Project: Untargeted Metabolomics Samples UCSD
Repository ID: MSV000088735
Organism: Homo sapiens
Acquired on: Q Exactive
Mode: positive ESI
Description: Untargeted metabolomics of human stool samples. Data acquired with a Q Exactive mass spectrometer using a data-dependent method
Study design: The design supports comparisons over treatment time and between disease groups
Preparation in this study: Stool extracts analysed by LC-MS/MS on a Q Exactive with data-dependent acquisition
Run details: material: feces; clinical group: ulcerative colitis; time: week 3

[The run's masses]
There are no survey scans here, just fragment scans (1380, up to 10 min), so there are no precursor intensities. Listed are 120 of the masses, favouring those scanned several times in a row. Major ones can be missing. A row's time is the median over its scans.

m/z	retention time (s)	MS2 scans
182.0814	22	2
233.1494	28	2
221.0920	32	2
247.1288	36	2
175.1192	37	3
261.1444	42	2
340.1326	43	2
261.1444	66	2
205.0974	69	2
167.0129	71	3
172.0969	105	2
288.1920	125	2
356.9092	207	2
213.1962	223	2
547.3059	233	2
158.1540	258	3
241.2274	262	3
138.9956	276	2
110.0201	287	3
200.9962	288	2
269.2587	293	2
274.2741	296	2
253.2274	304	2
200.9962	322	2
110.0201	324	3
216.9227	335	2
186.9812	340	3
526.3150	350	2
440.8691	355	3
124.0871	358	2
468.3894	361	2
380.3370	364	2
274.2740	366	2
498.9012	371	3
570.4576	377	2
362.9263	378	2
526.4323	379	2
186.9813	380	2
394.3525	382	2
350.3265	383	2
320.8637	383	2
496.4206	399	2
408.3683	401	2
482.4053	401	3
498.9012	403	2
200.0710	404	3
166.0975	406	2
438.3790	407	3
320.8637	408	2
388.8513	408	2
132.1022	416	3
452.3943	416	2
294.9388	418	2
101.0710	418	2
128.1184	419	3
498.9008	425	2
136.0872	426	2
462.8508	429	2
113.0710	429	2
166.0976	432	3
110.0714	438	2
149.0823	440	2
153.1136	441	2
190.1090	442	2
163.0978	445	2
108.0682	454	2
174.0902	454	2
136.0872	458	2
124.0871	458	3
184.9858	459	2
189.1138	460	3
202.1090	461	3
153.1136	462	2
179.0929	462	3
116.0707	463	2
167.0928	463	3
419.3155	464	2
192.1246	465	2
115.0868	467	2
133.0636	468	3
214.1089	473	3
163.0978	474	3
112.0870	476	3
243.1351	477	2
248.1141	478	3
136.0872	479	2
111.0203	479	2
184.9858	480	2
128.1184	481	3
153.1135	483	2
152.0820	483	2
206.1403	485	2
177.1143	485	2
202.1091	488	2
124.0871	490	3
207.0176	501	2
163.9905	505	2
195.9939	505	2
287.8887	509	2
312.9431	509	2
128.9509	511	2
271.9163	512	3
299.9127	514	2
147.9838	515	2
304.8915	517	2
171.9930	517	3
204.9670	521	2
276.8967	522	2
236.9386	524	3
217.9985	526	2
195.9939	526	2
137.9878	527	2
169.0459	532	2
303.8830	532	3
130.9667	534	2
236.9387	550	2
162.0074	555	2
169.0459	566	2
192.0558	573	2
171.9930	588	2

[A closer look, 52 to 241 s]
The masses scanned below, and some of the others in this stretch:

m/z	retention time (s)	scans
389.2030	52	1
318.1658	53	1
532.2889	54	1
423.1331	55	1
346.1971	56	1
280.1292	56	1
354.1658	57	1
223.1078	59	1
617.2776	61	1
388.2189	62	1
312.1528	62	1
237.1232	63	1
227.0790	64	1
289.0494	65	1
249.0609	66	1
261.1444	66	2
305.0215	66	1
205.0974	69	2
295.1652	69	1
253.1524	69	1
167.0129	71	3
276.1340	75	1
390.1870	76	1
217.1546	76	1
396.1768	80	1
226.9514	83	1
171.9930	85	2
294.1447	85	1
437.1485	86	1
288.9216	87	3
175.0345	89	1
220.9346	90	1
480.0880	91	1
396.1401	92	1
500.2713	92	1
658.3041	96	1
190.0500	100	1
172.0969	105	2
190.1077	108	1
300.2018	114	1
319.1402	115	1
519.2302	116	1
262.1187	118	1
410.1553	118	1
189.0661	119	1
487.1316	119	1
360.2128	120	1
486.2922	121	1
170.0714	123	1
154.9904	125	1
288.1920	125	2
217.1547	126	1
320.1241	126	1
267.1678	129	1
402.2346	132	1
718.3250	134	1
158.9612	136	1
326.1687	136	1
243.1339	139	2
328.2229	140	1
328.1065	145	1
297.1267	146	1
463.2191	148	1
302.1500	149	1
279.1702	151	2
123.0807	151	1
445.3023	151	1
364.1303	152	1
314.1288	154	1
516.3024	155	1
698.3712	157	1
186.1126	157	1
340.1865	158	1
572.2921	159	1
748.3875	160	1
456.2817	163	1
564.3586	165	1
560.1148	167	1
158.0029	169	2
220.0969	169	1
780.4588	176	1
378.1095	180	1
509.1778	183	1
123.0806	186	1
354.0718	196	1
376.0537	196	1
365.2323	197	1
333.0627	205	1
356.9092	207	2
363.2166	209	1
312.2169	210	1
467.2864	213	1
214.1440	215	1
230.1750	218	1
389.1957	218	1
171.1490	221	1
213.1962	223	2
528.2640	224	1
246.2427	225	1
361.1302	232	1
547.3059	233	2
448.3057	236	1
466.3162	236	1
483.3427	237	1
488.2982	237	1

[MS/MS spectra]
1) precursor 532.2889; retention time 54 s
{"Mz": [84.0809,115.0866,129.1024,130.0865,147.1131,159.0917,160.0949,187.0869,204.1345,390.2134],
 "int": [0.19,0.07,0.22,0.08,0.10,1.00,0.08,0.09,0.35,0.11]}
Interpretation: Tentatively CC(N)C(=O)NC(C)C(=O)NC(Cc1c[nH]c2ccccc12)C(=O)NCC(=O)NC(CCCCN)C(=O)O or a related isomer (C25H37N7O6, [M+H]+). (p = 0.70).
Annotated peaks: 84.0809 = C5H10N+ | 115.0866 = C5H11N2O+ | 129.1024 = C6H13N2O+ | 130.0865 = C6H12NO2+ | 147.1131 = C6H15N2O2+ | 159.0917 = C10H11N2+ | 187.0869 = C11H11N2O+ | 204.1345 = C8H18N3O3+ | 390.2134 = C19H28N5O4+ loss of C6H10N2O2

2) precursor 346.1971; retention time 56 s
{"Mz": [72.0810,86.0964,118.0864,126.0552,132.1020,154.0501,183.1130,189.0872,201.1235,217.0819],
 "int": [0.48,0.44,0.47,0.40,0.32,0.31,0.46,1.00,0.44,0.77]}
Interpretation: Tentatively Glu-Val-Val, CC(C)C(NC(=O)C(NC(=O)C(N)CCC(=O)O)C(C)C)C(=O)O or a related isomer (C15H27N3O6, [M+H]+). (p = 0.55). Likely class: Polypeptides.
Annotated peaks: 72.0810 = C4H10N+ | 86.0964 = C5H12N+ | 118.0864 = C5H12NO2+ | 126.0552 = C6H8NO2+ | 132.1020 = C6H14NO2+ | 154.0501 = C7H8NO3+ loss of C8H20N2O3 | 183.1130 = C9H15N2O2+ loss of C6H13NO4 | 189.0872 = C7H13N2O4+ loss of C8H15NO2 | 201.1235 = C9H17N2O3+ loss of C6H11NO3 | 217.0819 = C8H13N2O5+ loss of C7H15NO

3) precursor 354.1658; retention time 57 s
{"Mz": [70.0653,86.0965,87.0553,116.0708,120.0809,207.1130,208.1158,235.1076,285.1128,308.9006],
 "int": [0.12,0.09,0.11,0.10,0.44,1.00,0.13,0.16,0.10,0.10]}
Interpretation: Tentatively Ser-Phe-Thr, CC(O)C(NC(=O)C(Cc1ccccc1)NC(=O)C(N)CO)C(=O)O or a related isomer (C16H23N3O6, [M+H]+). (p = 0.50).
Annotated peaks: 70.0653 = C4H8N+ | 86.0965 = C5H12N+ | 87.0553 = C3H7N2O+ | 116.0708 = C5H10NO2+ | 120.0809 = C8H10N+ | 207.1130 = C11H15N2O2+ loss of C5H9NO4 | 235.1076 = C12H15N2O3+ loss of C4H9NO3

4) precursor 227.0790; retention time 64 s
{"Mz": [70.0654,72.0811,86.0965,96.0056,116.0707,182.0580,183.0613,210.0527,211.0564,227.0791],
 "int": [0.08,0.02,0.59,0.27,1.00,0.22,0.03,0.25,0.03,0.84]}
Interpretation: Tentatively Tryptophan, NC(Cc1c[nH]c2ccccc12)C(=O)O (C11H12N2O2, [M+Na]+). (p = 0.57).
Possible structures for C11H12N2O2 [M+Na]+ (probability): Tryptophan, NC(Cc1c[nH]c2ccccc12)C(=O)O (0.57) | other (0.43)
Annotated peaks: 70.0654 = C4H8N+ loss of C7H4NNaO2 | 96.0056 = C2H3NNaO2+ loss of C9H9N | 116.0707 = C5H10NO2+ loss of C6H2NNa | 182.0580 = C10H9NNaO+ loss of CH3NO | 210.0527 = C11H9NNaO2+ loss of NH3 | 227.0791 = C11H12N2NaO2+ (precursor)

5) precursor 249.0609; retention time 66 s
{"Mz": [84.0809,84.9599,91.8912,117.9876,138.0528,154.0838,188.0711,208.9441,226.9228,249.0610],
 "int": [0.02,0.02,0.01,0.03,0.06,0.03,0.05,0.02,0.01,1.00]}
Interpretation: Elutes with scan 4, and the two masses fit one molecule, C11H12N2O2, as [M+Na]+ there and [M+2Na-H]+ here. From this scan alone: No confident match or formula.

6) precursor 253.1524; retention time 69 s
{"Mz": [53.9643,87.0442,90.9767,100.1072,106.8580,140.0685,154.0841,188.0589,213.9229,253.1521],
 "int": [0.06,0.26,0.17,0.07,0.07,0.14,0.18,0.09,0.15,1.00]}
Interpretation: Ion formula C11H22N2NaO3+; adduct and structure open. This scan alone may not settle the call.

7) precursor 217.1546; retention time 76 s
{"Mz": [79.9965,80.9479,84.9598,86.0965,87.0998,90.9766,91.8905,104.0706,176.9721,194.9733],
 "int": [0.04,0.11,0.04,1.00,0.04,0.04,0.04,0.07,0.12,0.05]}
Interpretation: Ion formula C10H21N2O3+; adduct and structure open. This scan alone may not settle the call. (p = 0.97).
Annotated peaks: 86.0965 = C5H12N+ loss of C5H9NO3 | 104.0706 = C4H10NO2+ loss of C6H11NO

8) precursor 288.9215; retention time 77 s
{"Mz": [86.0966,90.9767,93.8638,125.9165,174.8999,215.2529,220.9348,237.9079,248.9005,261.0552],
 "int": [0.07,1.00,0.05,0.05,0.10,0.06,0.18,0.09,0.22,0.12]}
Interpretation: Likely inorganic or metal-containing ion. (p = 0.80)

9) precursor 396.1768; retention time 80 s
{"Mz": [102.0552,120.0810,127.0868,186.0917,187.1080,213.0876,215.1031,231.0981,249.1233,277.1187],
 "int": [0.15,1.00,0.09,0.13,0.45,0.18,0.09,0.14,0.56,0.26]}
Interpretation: Tentatively Phe-Glu-Thr, CC(O)C(NC(=O)C(CCC(=O)O)NC(=O)C(N)Cc1ccccc1)C(=O)O or a related isomer (C18H25N3O7, [M+H]+). (p = 0.52).
Possible structures for C18H25N3O7 [M+H]+ (probability): Phe-Glu-Thr, CC(O)C(NC(=O)C(CCC(=O)O)NC(=O)C(N)Cc1ccccc1)C(=O)O (0.40) | Glu-Phe-Thr, CC(O)C(NC(=O)C(Cc1ccccc1)NC(=O)C(N)CCC(=O)O)C(=O)O (0.20) | other (0.40)
Annotated peaks: 102.0552 = C4H8NO2+ | 120.0810 = C8H10N+ | 127.0868 = C6H11N2O+ | 186.0917 = C12H12NO+ | 187.1080 = C8H15N2O3+ | 213.0876 = C9H13N2O4+ loss of C9H13NO3 | 215.1031 = C9H15N2O4+ loss of C9H11NO3 | 231.0981 = C9H15N2O5+ loss of C9H11NO2 | 249.1233 = C13H17N2O3+ loss of C5H9NO4 | 277.1187 = C14H17N2O4+ loss of C4H9NO3

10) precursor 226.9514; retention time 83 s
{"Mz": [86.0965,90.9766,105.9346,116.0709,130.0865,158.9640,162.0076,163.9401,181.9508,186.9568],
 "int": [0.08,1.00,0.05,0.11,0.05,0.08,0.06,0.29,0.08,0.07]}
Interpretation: Likely salt cluster ion. (p = 0.80)

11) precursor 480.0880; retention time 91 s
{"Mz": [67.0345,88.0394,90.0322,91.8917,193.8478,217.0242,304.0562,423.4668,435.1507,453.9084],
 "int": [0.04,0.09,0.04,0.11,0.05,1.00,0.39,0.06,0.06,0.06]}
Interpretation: Precursor loses C6H8O6 to 304.0562. Fragments with one fitting formula: 88.0394 C3H6NO2+.

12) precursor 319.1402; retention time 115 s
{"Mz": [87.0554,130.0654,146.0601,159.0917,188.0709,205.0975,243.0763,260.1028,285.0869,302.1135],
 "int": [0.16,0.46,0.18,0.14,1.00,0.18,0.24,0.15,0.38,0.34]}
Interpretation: [M+H]+ of C15H18N4O4; probably Asn-Trp, NC(=O)CC(N)C(=O)NC(Cc1c[nH]c2ccccc12)C(=O)O or a near isomer. (p = 0.72).
Annotated peaks: 87.0554 = C3H7N2O+ | 130.0654 = C9H8N+ loss of C6H11N3O4 | 146.0601 = C9H8NO+ loss of C6H11N3O3 | 159.0917 = C10H11N2+ loss of C5H8N2O4 | 188.0709 = C11H10NO2+ loss of C4H9N3O2 | 205.0975 = C11H13N2O2+ loss of C4H6N2O2 | 243.0763 = C13H11N2O3+ loss of C2H8N2O | 260.1028 = C13H14N3O3+ loss of C2H5NO | 302.1135 = C15H16N3O4+ loss of NH3

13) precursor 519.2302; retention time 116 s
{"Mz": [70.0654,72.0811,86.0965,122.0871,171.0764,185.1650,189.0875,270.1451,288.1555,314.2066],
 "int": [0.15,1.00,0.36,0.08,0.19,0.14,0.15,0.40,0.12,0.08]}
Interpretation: Fragments with one fitting formula: 171.0764 C7H11N2O3+, 86.0965 C5H12N+, 72.0811 C4H10N+, 70.0654 C4H8N+. Commonly read as 86.0965 (leucine or isoleucine immonium), though other structures fit.

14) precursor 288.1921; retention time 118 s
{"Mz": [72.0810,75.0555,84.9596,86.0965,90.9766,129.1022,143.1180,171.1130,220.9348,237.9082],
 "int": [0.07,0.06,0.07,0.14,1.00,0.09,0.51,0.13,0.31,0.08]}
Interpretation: Ion formula C13H26N3O4+; adduct and structure open. This scan alone may not settle the call.

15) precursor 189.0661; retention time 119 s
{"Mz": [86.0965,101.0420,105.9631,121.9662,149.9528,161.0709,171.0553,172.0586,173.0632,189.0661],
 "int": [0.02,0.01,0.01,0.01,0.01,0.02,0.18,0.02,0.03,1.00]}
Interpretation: Tentative composition C10H9N2O2+. (p = 0.50).
Possible structures for C10H8N2O2 [M+H]+ (probability): 6-(6-oxo-1H-pyridin-2-yl)-1H-pyridin-2-one, O=c1cccc(-c2cccc(=O)[nH]2)[nH]1 (0.31) | other (0.69)
Annotated peaks: 161.0709 = C9H9N2O+ loss of CO | 171.0553 = C10H7N2O+ loss of H2O | 189.0661 = C10H9N2O2+ (precursor)

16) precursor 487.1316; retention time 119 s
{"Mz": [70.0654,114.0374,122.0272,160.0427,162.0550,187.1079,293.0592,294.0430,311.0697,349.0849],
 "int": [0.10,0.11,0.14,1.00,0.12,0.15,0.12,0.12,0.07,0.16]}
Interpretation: Tentative composition C19H27N4O7S2+. (p = 0.69).
Annotated peaks: 70.0654 = C4H8N+ | 114.0374 = C5H8NS+ | 122.0272 = C3H8NO2S+ | 160.0427 = C6H10NO2S+ | 162.0550 = C9H8NO2+ | 187.1079 = C8H15N2O3+ | 311.0697 = C13H15N2O5S+ loss of C6H12N2O2S

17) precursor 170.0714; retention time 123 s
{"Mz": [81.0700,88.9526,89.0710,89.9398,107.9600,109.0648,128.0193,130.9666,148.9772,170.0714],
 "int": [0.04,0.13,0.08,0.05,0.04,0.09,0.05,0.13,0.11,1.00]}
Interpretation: Fragments with one fitting formula: 109.0648 C7H9O+, 81.0700 C6H9+.

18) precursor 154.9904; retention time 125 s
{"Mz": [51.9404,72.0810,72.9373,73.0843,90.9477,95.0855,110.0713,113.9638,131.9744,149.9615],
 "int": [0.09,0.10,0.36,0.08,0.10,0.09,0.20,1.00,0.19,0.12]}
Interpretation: Likely inorganic or metal-containing ion. (p = 0.80)

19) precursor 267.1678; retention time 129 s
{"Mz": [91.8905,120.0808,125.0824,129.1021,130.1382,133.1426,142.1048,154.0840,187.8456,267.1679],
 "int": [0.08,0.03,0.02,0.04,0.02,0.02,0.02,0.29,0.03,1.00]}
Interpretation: Likely formula C12H24N2O3 ([M+Na]+, ion C12H24N2NaO3+). (p = 0.74).
Possible structures for C12H24N2O3 [M+Na]+ (probability): Leucylleucine, CC(C)CC(N)C(=O)NC(CC(C)C)C(=O)O (0.30) | other (0.70)
Annotated peaks: 120.0808 = C8H10N+ | 129.1021 = C6H13N2O+ loss of C6H11NaO2 | 154.0840 = C6H13NNaO2+ loss of C6H11NO | 267.1679 = C12H24N2NaO3+ (precursor)

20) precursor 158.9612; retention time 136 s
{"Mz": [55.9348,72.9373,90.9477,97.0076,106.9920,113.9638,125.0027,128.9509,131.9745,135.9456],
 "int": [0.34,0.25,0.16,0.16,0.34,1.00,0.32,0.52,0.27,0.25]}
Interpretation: Likely inorganic or metal-containing ion. (p = 0.80)

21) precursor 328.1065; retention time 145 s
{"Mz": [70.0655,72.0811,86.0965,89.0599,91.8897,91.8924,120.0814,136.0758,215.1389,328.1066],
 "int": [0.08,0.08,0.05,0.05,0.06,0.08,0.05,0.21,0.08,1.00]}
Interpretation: Tentatively NCCNc1cc2c(cc1F)c(=O)c(C(=O)O)cn2C1CC1 (C15H16FN3O3, [M+Na]+). This ion alone may not settle the call. (p = 0.62).
Annotated peaks: 70.0655 = C4H8N+ | 72.0811 = C4H10N+ | 86.0965 = C5H12N+ | 136.0758 = C8H10NO+ loss of C7H6FN2NaO2 | 328.1066 = C15H16FN3NaO3+ (precursor)

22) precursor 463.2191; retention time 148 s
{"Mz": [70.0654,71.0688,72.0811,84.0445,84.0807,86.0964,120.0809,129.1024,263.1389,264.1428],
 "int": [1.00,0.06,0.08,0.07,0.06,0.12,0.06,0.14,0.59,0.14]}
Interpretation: Tentative composition C22H31N4O7+. (p = 0.55).
Annotated peaks: 70.0654 = C4H8N+ | 72.0811 = C4H10N+ | 84.0445 = C4H6NO+ | 84.0807 = C5H10N+ | 86.0964 = C5H12N+ | 120.0809 = C8H10N+ | 129.1024 = C6H13N2O+ | 263.1389 = C14H19N2O3+

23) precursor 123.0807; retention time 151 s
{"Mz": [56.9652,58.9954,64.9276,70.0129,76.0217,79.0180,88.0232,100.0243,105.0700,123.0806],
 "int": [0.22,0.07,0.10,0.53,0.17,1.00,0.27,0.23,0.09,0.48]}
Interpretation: Ion formula C8H11O+; adduct and structure open. Possibly formed in the source.

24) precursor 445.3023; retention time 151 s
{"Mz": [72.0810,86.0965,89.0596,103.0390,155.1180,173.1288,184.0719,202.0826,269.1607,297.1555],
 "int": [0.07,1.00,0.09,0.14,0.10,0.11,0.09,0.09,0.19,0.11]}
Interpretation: Likely formula C21H40N4O6 ([M+H]+, ion C21H41N4O6+). This scan alone may not settle the call. (p = 0.90).
Annotated peaks: 72.0810 = C4H10N+ | 86.0965 = C5H12N+ | 103.0390 = C4H7O3+ | 155.1180 = C8H15N2O+ | 173.1288 = C8H17N2O2+ | 184.0719 = C7H10N3O3+ | 202.0826 = C7H12N3O4+ | 269.1607 = C12H21N4O3+ loss of C9H20O3

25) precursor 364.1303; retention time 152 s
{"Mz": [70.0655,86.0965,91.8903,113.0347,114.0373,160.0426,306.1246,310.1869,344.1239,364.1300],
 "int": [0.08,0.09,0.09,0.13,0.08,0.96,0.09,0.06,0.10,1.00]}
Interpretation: Precursor loses HF to 344.1239. Fragments with one fitting formula: 113.0347 C4H5N2O2+, 86.0965 C5H12N+, 70.0655 C4H8N+.

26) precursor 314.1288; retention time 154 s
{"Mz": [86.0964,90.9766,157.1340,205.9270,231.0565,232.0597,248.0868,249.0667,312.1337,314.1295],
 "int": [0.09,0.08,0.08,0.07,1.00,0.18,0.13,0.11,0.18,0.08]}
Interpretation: Fragments with one fitting formula: 157.1340 C8H17N2O+, 86.0964 C5H12N+.

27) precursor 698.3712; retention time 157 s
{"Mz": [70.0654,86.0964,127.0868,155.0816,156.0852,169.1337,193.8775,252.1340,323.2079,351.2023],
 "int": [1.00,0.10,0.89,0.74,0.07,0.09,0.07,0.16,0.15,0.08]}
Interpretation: Likely formula C31H51N7O11 ([M+H]+, ion C31H52N7O11+). (p = 0.88).
Possible structures for C31H51N7O11 [M+H]+ (probability): CCC(C)C(NC(=O)C(CCC(=O)O)NC(=O)C(CO)NC(=O)C(NC(=O)C1CCCN1C(=O)C1CCCN1C(=O)CN)C(C)C)C(=O)O (in silico) (0.07) | CC(C)CC(NC(=O)C(CCC(=O)O)NC(=O)C(CO)NC(=O)C(NC(=O)C1CCCN1C(=O)C1CCCN1C(=O)CN)C(C)C)C(=O)O (in silico) (0.06) | other (0.87)
Annotated peaks: 70.0654 = C4H8N+ | 86.0964 = C5H12N+ | 127.0868 = C6H11N2O+ | 155.0816 = C7H11N2O2+ | 169.1337 = C9H17N2O+ | 252.1340 = C12H18N3O3+ | 323.2079 = C16H27N4O3+

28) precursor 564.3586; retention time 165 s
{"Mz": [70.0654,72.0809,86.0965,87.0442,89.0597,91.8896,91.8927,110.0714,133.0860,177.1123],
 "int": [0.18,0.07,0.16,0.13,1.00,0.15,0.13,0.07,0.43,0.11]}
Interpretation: [M+NH4]+ of C24H50O13, probably dodecaethylene glycol, OCCOCCOCCOCCOCCOCCOCCOCCOCCOCCOCCOCCO. (p = 0.84). Likely class: Organooxygen compounds.
Possible structures for C24H50O13 [M+NH4]+ (probability): dodecaethylene glycol, OCCOCCOCCOCCOCCOCCOCCOCCOCCOCCOCCOCCO (0.84) | other (0.16)
Annotated peaks: 87.0442 = C4H7O2+ | 89.0597 = C4H9O2+ from *CCOCCO | 133.0860 = C6H13O3+ from *CCOCCOCCO | 177.1123 = C8H17O4+ from *CCOCCOCCOCCO

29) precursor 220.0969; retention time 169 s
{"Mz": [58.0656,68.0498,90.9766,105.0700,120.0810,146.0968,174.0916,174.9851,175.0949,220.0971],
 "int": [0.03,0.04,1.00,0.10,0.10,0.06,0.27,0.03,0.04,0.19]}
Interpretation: Tentative composition C12H14NO3+. Some main peaks are unassigned, so the spectrum may be mixed.

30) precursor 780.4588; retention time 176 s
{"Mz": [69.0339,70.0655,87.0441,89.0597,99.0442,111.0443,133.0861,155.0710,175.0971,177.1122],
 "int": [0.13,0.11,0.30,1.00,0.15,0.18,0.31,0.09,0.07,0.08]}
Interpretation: Fragments with one fitting formula: 133.0861 C6H13O3+, 111.0443 C6H7O2+, 99.0442 C5H7O2+, 89.0597 C4H9O2+, 87.0441 C4H7O2+, 70.0655 C4H8N+, 69.0339 C4H5O+. Commonly read as 133.0861 (polyethylene glycol unit), 89.0597 (polyethylene glycol unit), though other structures fit.

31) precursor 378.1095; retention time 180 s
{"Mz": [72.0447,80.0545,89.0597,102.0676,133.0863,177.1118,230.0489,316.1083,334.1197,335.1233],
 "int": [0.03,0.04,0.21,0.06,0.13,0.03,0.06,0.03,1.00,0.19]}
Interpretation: Precursor loses CO2 to 334.1197. Fragments with one fitting formula: 133.0863 C6H13O3+, 89.0597 C4H9O2+. Commonly read as 89.0597 (polyethylene glycol unit), though other structures fit. Formula candidates: C18H21NO6P+ 0.44; C15H21N3NaO5S+ 0.09.

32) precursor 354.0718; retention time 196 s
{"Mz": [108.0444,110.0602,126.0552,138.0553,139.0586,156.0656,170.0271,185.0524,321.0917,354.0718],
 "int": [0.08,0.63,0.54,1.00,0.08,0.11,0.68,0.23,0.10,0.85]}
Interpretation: [M+H]+, C15H13F2N3O3S, COc1c(CSc2nc3ccc(OC(F)F)cc3[nH]2)[nH]ccc1=O, 4'-O-Demethyl pantoprazole sulfide [level 2] Regioisomers cannot be ruled out by MS2.
Annotated peaks: 108.0444 = C6H6NO+ | 110.0602 = C6H8NO+ | 126.0552 = C6H8NO2+ from *c1[nH]ccc(=O)c1OC | 170.0271 = C7H8NO2S+ from *SCc1[nH]ccc(=O)c1OC | 185.0524 = C8H7F2N2O+ from *c1nc2ccc(OC(F)F)cc2[nH]1 | 354.0718 = C15H14F2N3O3S+ (precursor)

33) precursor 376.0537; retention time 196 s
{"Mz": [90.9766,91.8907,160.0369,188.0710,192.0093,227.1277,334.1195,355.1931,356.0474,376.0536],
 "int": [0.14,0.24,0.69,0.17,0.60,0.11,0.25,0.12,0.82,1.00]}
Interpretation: Elutes with scan 32, and together they fit one molecule, C15H13F2N3O3S, as [M+H]+ there and [M+Na]+ here. [M+Na]+ of C15H13F2N3O3S, probably 4'-O-Demethyl pantoprazole sulfide, COc1c(CSc2nc3ccc(OC(F)F)cc3[nH]2)[nH]ccc1=O. (p = 0.70). Likely class: Benzimidazoles. This scan alone may not settle the call.
Possible structures for C15H13F2N3O3S [M+Na]+ (probability): 4'-O-Demethyl pantoprazole sulfide, COc1c(CSc2nc3ccc(OC(F)F)cc3[nH]2)[nH]ccc1=O (0.70) | other (0.30)
Annotated peaks: 160.0369 = C7H7NNaO2+ | 356.0474 = C15H12FN3NaO3S+ loss of HF | 376.0536 = C15H13F2N3NaO3S+ (precursor)

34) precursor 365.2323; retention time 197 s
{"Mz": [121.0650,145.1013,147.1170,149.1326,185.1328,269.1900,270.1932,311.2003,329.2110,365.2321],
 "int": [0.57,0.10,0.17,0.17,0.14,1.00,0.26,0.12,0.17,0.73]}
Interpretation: Tentative composition C21H33O5+. (p = 0.70).
Possible structures for C21H32O5 [M+H]+ (probability): 20alpha-Dihydrocortisol, CC12CCC(=O)C=C1CCC1C2C(O)CC2(C)C1CCC2(O)C(O)CO (0.46) | CC12C(=CC(=O)CC1O)CCC1C2CCC2(C)C1CCC2(O)C(O)CO (0.05) | other (0.49)
Annotated peaks: 121.0650 = C8H9O+ | 145.1013 = C11H13+ | 147.1170 = C11H15+ | 149.1326 = C11H17+ | 185.1328 = C14H17+ loss of C7H16O5 | 269.1900 = C19H25O+ | 311.2003 = C21H27O2+ loss of 3 H2O | 329.2110 = C21H29O3+ loss of 2 H2O | 365.2321 = C21H33O5+ (precursor)

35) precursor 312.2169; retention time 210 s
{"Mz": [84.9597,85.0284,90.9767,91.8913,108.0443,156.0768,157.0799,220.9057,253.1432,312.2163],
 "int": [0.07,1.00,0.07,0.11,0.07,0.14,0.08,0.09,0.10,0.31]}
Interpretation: Tentative composition C17H30NO4+. (p = 0.82).
Annotated peaks: 85.0284 = C4H5O2+ | 108.0443 = C6H6NO+ | 253.1432 = C14H21O4+ loss of C3H9N | 312.2163 = C17H30NO4+ (precursor)

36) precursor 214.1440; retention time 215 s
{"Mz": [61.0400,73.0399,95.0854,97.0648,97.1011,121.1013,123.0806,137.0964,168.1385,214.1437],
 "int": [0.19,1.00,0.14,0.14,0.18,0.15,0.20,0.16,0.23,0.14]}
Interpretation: Likely formula C11H19NO3 ([M+H]+, ion C11H20NO3+). (p = 0.77).
Annotated peaks: 95.0854 = C7H11+ loss of C4H9NO3 | 97.0648 = C6H9O+ loss of C5H11NO2 | 97.1011 = C7H13+ loss of C4H7NO3 | 121.1013 = C9H13+ loss of C2H7NO3 | 123.0806 = C8H11O+ loss of C3H9NO2 | 137.0964 = C9H13O+ loss of C2H7NO2 | 168.1385 = C10H18NO+ loss of CH2O2 | 214.1437 = C11H20NO3+ (precursor)

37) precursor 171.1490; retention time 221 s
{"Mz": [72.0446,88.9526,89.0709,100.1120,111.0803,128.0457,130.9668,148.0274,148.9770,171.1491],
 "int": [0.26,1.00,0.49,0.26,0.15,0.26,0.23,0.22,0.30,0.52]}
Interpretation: Tentative composition C9H19N2O+. Some main peaks are unassigned, so the spectrum may be mixed.

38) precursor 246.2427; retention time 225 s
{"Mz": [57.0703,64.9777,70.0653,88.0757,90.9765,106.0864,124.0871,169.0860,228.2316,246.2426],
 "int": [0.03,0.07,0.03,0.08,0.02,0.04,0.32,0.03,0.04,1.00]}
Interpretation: Ion formula C14H32NO2+; adduct and structure open.

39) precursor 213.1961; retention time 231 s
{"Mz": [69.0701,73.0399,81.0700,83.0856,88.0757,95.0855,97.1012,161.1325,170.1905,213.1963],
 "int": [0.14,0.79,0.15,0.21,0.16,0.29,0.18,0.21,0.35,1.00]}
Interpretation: Likely formula C12H24N2O ([M+H]+, ion C12H25N2O+). (p = 0.77).
Possible structures for C12H24N2O [M+H]+ (probability): C=CCCCCCCCCCNC(N)=O (in silico) (0.20) | other (0.80)
Annotated peaks: 69.0701 = C5H9+ loss of C7H16N2O | 73.0399 = C2H5N2O+ loss of C10H20 | 81.0700 = C6H9+ loss of C6H16N2O | 83.0856 = C6H11+ loss of C6H14N2O | 88.0757 = C4H10NO+ loss of C8H15N | 95.0855 = C7H11+ loss of C5H14N2O | 97.1012 = C7H13+ loss of C5H12N2O | 170.1905 = C11H24N+ loss of HNCO | 213.1963 = C12H25N2O+ (precursor)

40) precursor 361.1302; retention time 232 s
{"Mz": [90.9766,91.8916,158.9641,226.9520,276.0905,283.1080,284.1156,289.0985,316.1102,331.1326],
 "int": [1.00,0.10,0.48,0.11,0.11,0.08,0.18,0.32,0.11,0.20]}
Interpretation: No confident match or formula.

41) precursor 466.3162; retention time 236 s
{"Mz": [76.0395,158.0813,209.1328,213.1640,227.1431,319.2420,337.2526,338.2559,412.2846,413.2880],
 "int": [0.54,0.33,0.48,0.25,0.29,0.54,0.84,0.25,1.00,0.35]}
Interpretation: C26H43NO6, seen as [M+H]+. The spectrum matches glycocholic acid, C1(O)CCC2(C)C(C1)CC(O)C1C2CC(O)C2(C)C(C(C)CCC(=O)NCC(=O)O)CCC12 (MSI level 2).
Annotated peaks: 76.0395 = C2H6NO2+ | 158.0813 = C7H12NO3+ from *C(C)CCC(=O)NCC(=O)O | 209.1328 = C16H17+ | 213.1640 = C16H21+ | 227.1431 = C16H19O+ | 319.2420 = C24H31+ | 337.2526 = C24H33O+ | 412.2846 = C26H38NO3+ loss of 3 H2O

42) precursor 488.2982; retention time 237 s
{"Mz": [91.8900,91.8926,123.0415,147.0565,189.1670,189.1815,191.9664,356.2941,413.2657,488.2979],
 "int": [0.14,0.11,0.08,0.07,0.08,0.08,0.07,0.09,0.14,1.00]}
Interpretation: Elutes with scan 41, and together they fit one molecule, C26H43NO6, as [M+H]+ there and [M+Na]+ here. Tentatively glycocholic acid, CC(CCC(=O)NCC(=O)O)C1CCC2C3C(O)CC4CC(O)CCC4(C)C3CC(O)C12C or a related isomer (C26H43NO6, [M+Na]+).

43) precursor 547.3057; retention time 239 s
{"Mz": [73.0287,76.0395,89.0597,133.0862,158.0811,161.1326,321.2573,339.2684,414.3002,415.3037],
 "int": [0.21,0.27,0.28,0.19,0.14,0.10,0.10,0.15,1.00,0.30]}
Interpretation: Tentative composition C26H47N2O8S+. This ion alone may not settle the call. (p = 0.64).
Annotated peaks: 73.0287 = C3H5O2+ | 76.0395 = C2H6NO2+ | 89.0597 = C4H9O2+ | 133.0862 = C6H13O3+ | 158.0811 = C7H12NO3+ | 161.1326 = C12H17+ | 339.2684 = C24H35O+

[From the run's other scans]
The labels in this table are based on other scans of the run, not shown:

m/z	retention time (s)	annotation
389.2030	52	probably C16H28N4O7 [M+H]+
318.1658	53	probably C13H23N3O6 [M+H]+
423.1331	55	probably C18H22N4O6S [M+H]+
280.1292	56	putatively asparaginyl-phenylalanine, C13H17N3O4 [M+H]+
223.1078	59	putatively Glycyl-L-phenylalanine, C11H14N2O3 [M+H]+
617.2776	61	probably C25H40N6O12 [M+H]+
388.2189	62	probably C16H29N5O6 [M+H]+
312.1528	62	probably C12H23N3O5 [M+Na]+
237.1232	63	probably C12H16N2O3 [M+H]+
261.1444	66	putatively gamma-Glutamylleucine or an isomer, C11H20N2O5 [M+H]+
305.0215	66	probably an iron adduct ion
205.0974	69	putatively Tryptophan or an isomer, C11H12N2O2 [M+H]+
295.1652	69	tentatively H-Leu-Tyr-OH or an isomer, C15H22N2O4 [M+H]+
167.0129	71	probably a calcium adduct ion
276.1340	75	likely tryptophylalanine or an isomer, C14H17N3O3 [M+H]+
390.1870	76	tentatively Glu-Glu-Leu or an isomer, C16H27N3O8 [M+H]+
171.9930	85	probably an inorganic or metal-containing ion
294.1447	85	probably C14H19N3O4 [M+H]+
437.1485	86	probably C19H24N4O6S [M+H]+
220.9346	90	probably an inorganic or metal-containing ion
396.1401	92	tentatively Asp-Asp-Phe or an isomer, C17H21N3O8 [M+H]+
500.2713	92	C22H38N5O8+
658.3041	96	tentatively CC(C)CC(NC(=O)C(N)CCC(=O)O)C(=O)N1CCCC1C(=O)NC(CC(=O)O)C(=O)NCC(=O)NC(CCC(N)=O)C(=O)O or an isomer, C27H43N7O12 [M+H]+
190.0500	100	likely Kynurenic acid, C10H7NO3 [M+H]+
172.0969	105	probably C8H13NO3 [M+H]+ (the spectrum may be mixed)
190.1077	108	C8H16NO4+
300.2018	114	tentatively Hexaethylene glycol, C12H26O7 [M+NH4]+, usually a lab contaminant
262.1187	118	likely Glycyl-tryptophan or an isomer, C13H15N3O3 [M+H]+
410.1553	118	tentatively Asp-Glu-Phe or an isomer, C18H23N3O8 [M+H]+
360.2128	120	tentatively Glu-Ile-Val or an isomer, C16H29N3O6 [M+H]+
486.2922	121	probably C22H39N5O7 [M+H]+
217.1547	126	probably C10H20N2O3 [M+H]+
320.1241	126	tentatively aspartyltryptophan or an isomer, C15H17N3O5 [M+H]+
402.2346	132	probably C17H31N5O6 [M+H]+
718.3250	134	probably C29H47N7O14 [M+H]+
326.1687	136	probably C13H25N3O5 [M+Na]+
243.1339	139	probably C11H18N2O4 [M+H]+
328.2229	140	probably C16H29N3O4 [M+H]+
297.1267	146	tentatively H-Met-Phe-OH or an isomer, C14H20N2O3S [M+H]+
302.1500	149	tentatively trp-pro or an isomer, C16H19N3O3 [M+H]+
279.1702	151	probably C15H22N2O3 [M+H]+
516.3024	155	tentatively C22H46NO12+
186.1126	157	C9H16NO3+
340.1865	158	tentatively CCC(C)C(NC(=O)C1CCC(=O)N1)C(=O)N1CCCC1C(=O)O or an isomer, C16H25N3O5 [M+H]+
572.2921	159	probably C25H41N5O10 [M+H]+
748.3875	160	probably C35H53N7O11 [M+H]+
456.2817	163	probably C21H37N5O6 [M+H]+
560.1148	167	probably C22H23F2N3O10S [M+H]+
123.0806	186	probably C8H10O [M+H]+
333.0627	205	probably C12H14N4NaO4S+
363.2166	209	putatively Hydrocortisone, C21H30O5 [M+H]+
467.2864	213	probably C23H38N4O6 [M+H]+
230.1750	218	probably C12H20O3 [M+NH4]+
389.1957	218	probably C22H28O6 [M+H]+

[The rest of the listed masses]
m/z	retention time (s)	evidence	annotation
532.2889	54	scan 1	tentatively CC(N)C(=O)NC(C)C(=O)NC(Cc1c[nH]c2ccccc12)C(=O)NCC(=O)NC(CCCCN)C(=O)O or an isomer, C25H37N7O6 [M+H]+
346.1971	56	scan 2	tentatively Glu-Val-Val or an isomer, C15H27N3O6 [M+H]+
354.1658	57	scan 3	tentatively Ser-Phe-Thr or an isomer, C16H23N3O6 [M+H]+
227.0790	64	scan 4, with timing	probably [M+Na]+ of the molecule that gives 205.0974 (putatively Tryptophan or an isomer)
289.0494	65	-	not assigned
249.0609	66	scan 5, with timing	probably [M+2Na-H]+ of the molecule that gives 205.0974 (putatively Tryptophan or an isomer)
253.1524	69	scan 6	probably C11H22N2NaO3+
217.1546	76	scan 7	probably C10H21N2O3+
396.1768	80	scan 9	tentatively Phe-Glu-Thr or an isomer, C18H25N3O7 [M+H]+
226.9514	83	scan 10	probably a salt cluster ion
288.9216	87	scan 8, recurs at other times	probably an inorganic or metal-containing ion (perhaps background, or a peak's tail)
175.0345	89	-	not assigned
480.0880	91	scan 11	not assigned
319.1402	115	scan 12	likely Asn-Trp or an isomer, C15H18N4O4 [M+H]+
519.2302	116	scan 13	not assigned
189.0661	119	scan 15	tentatively C10H9N2O2+
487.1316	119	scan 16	tentatively C19H27N4O7S2+
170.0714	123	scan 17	not assigned
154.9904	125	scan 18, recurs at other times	probably an inorganic or metal-containing ion (perhaps background, or a peak's tail)
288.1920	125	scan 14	probably C13H26N3O4+
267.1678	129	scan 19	probably C12H24N2O3 [M+Na]+
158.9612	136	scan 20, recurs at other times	probably an inorganic or metal-containing ion (perhaps background, or a peak's tail)
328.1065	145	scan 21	tentatively NCCNc1cc2c(cc1F)c(=O)c(C(=O)O)cn2C1CC1, C15H16FN3O3 [M+Na]+
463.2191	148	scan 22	tentatively C22H31N4O7+
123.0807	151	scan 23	probably C8H11O+
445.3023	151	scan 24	probably C21H40N4O6 [M+H]+
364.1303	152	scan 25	not assigned
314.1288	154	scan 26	not assigned
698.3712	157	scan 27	probably C31H51N7O11 [M+H]+
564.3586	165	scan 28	likely dodecaethylene glycol, C24H50O13 [M+NH4]+, usually a lab contaminant
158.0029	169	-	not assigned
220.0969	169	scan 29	tentatively C12H14NO3+ (the spectrum may be mixed)
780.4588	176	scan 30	not assigned
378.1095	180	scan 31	not assigned
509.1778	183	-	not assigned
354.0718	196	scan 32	putatively 4'-O-Demethyl pantoprazole sulfide, C15H13F2N3O3S [M+H]+
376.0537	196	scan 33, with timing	probably [M+Na]+ of the molecule that gives 354.0718 (putatively 4'-O-Demethyl pantoprazole sulfide)
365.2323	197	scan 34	tentatively C21H33O5+
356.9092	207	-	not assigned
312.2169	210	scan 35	tentatively C17H30NO4+
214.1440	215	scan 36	probably C11H19NO3 [M+H]+
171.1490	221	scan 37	tentatively C9H19N2O+ (the spectrum may be mixed)
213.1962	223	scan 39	probably C12H24N2O [M+H]+
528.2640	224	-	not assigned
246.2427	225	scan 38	probably C14H32NO2+
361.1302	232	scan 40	not assigned
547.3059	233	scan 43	tentatively C26H47N2O8S+
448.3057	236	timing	probably [M+H-H2O]+ of the molecule that gives 466.3162 (putatively glycocholic acid)
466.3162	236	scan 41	putatively glycocholic acid, C26H43NO6 [M+H]+
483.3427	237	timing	probably [M+NH4]+ of the molecule that gives 466.3162 (putatively glycocholic acid)
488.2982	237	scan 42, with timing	probably [M+Na]+ of the molecule that gives 466.3162 (putatively glycocholic acid)

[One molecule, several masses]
- At 69 s, 3 masses probably come from one molecule, putatively Tryptophan or an isomer (C11H12N2O2): 205.0974 [M+H]+, 227.0790 [M+Na]+ and 249.0609 [M+2Na-H]+.
- At 196 s, 2 masses probably come from one molecule, putatively 4'-O-Demethyl pantoprazole sulfide (C15H13F2N3O3S): 354.0718 [M+H]+ and 376.0537 [M+Na]+.
- At 236 s, 4 masses probably come from one molecule, putatively glycocholic acid (C26H43NO6): 466.3162 [M+H]+, 488.2982 [M+Na]+, 483.3427 [M+NH4]+ and 448.3057 [M+H-H2O]+.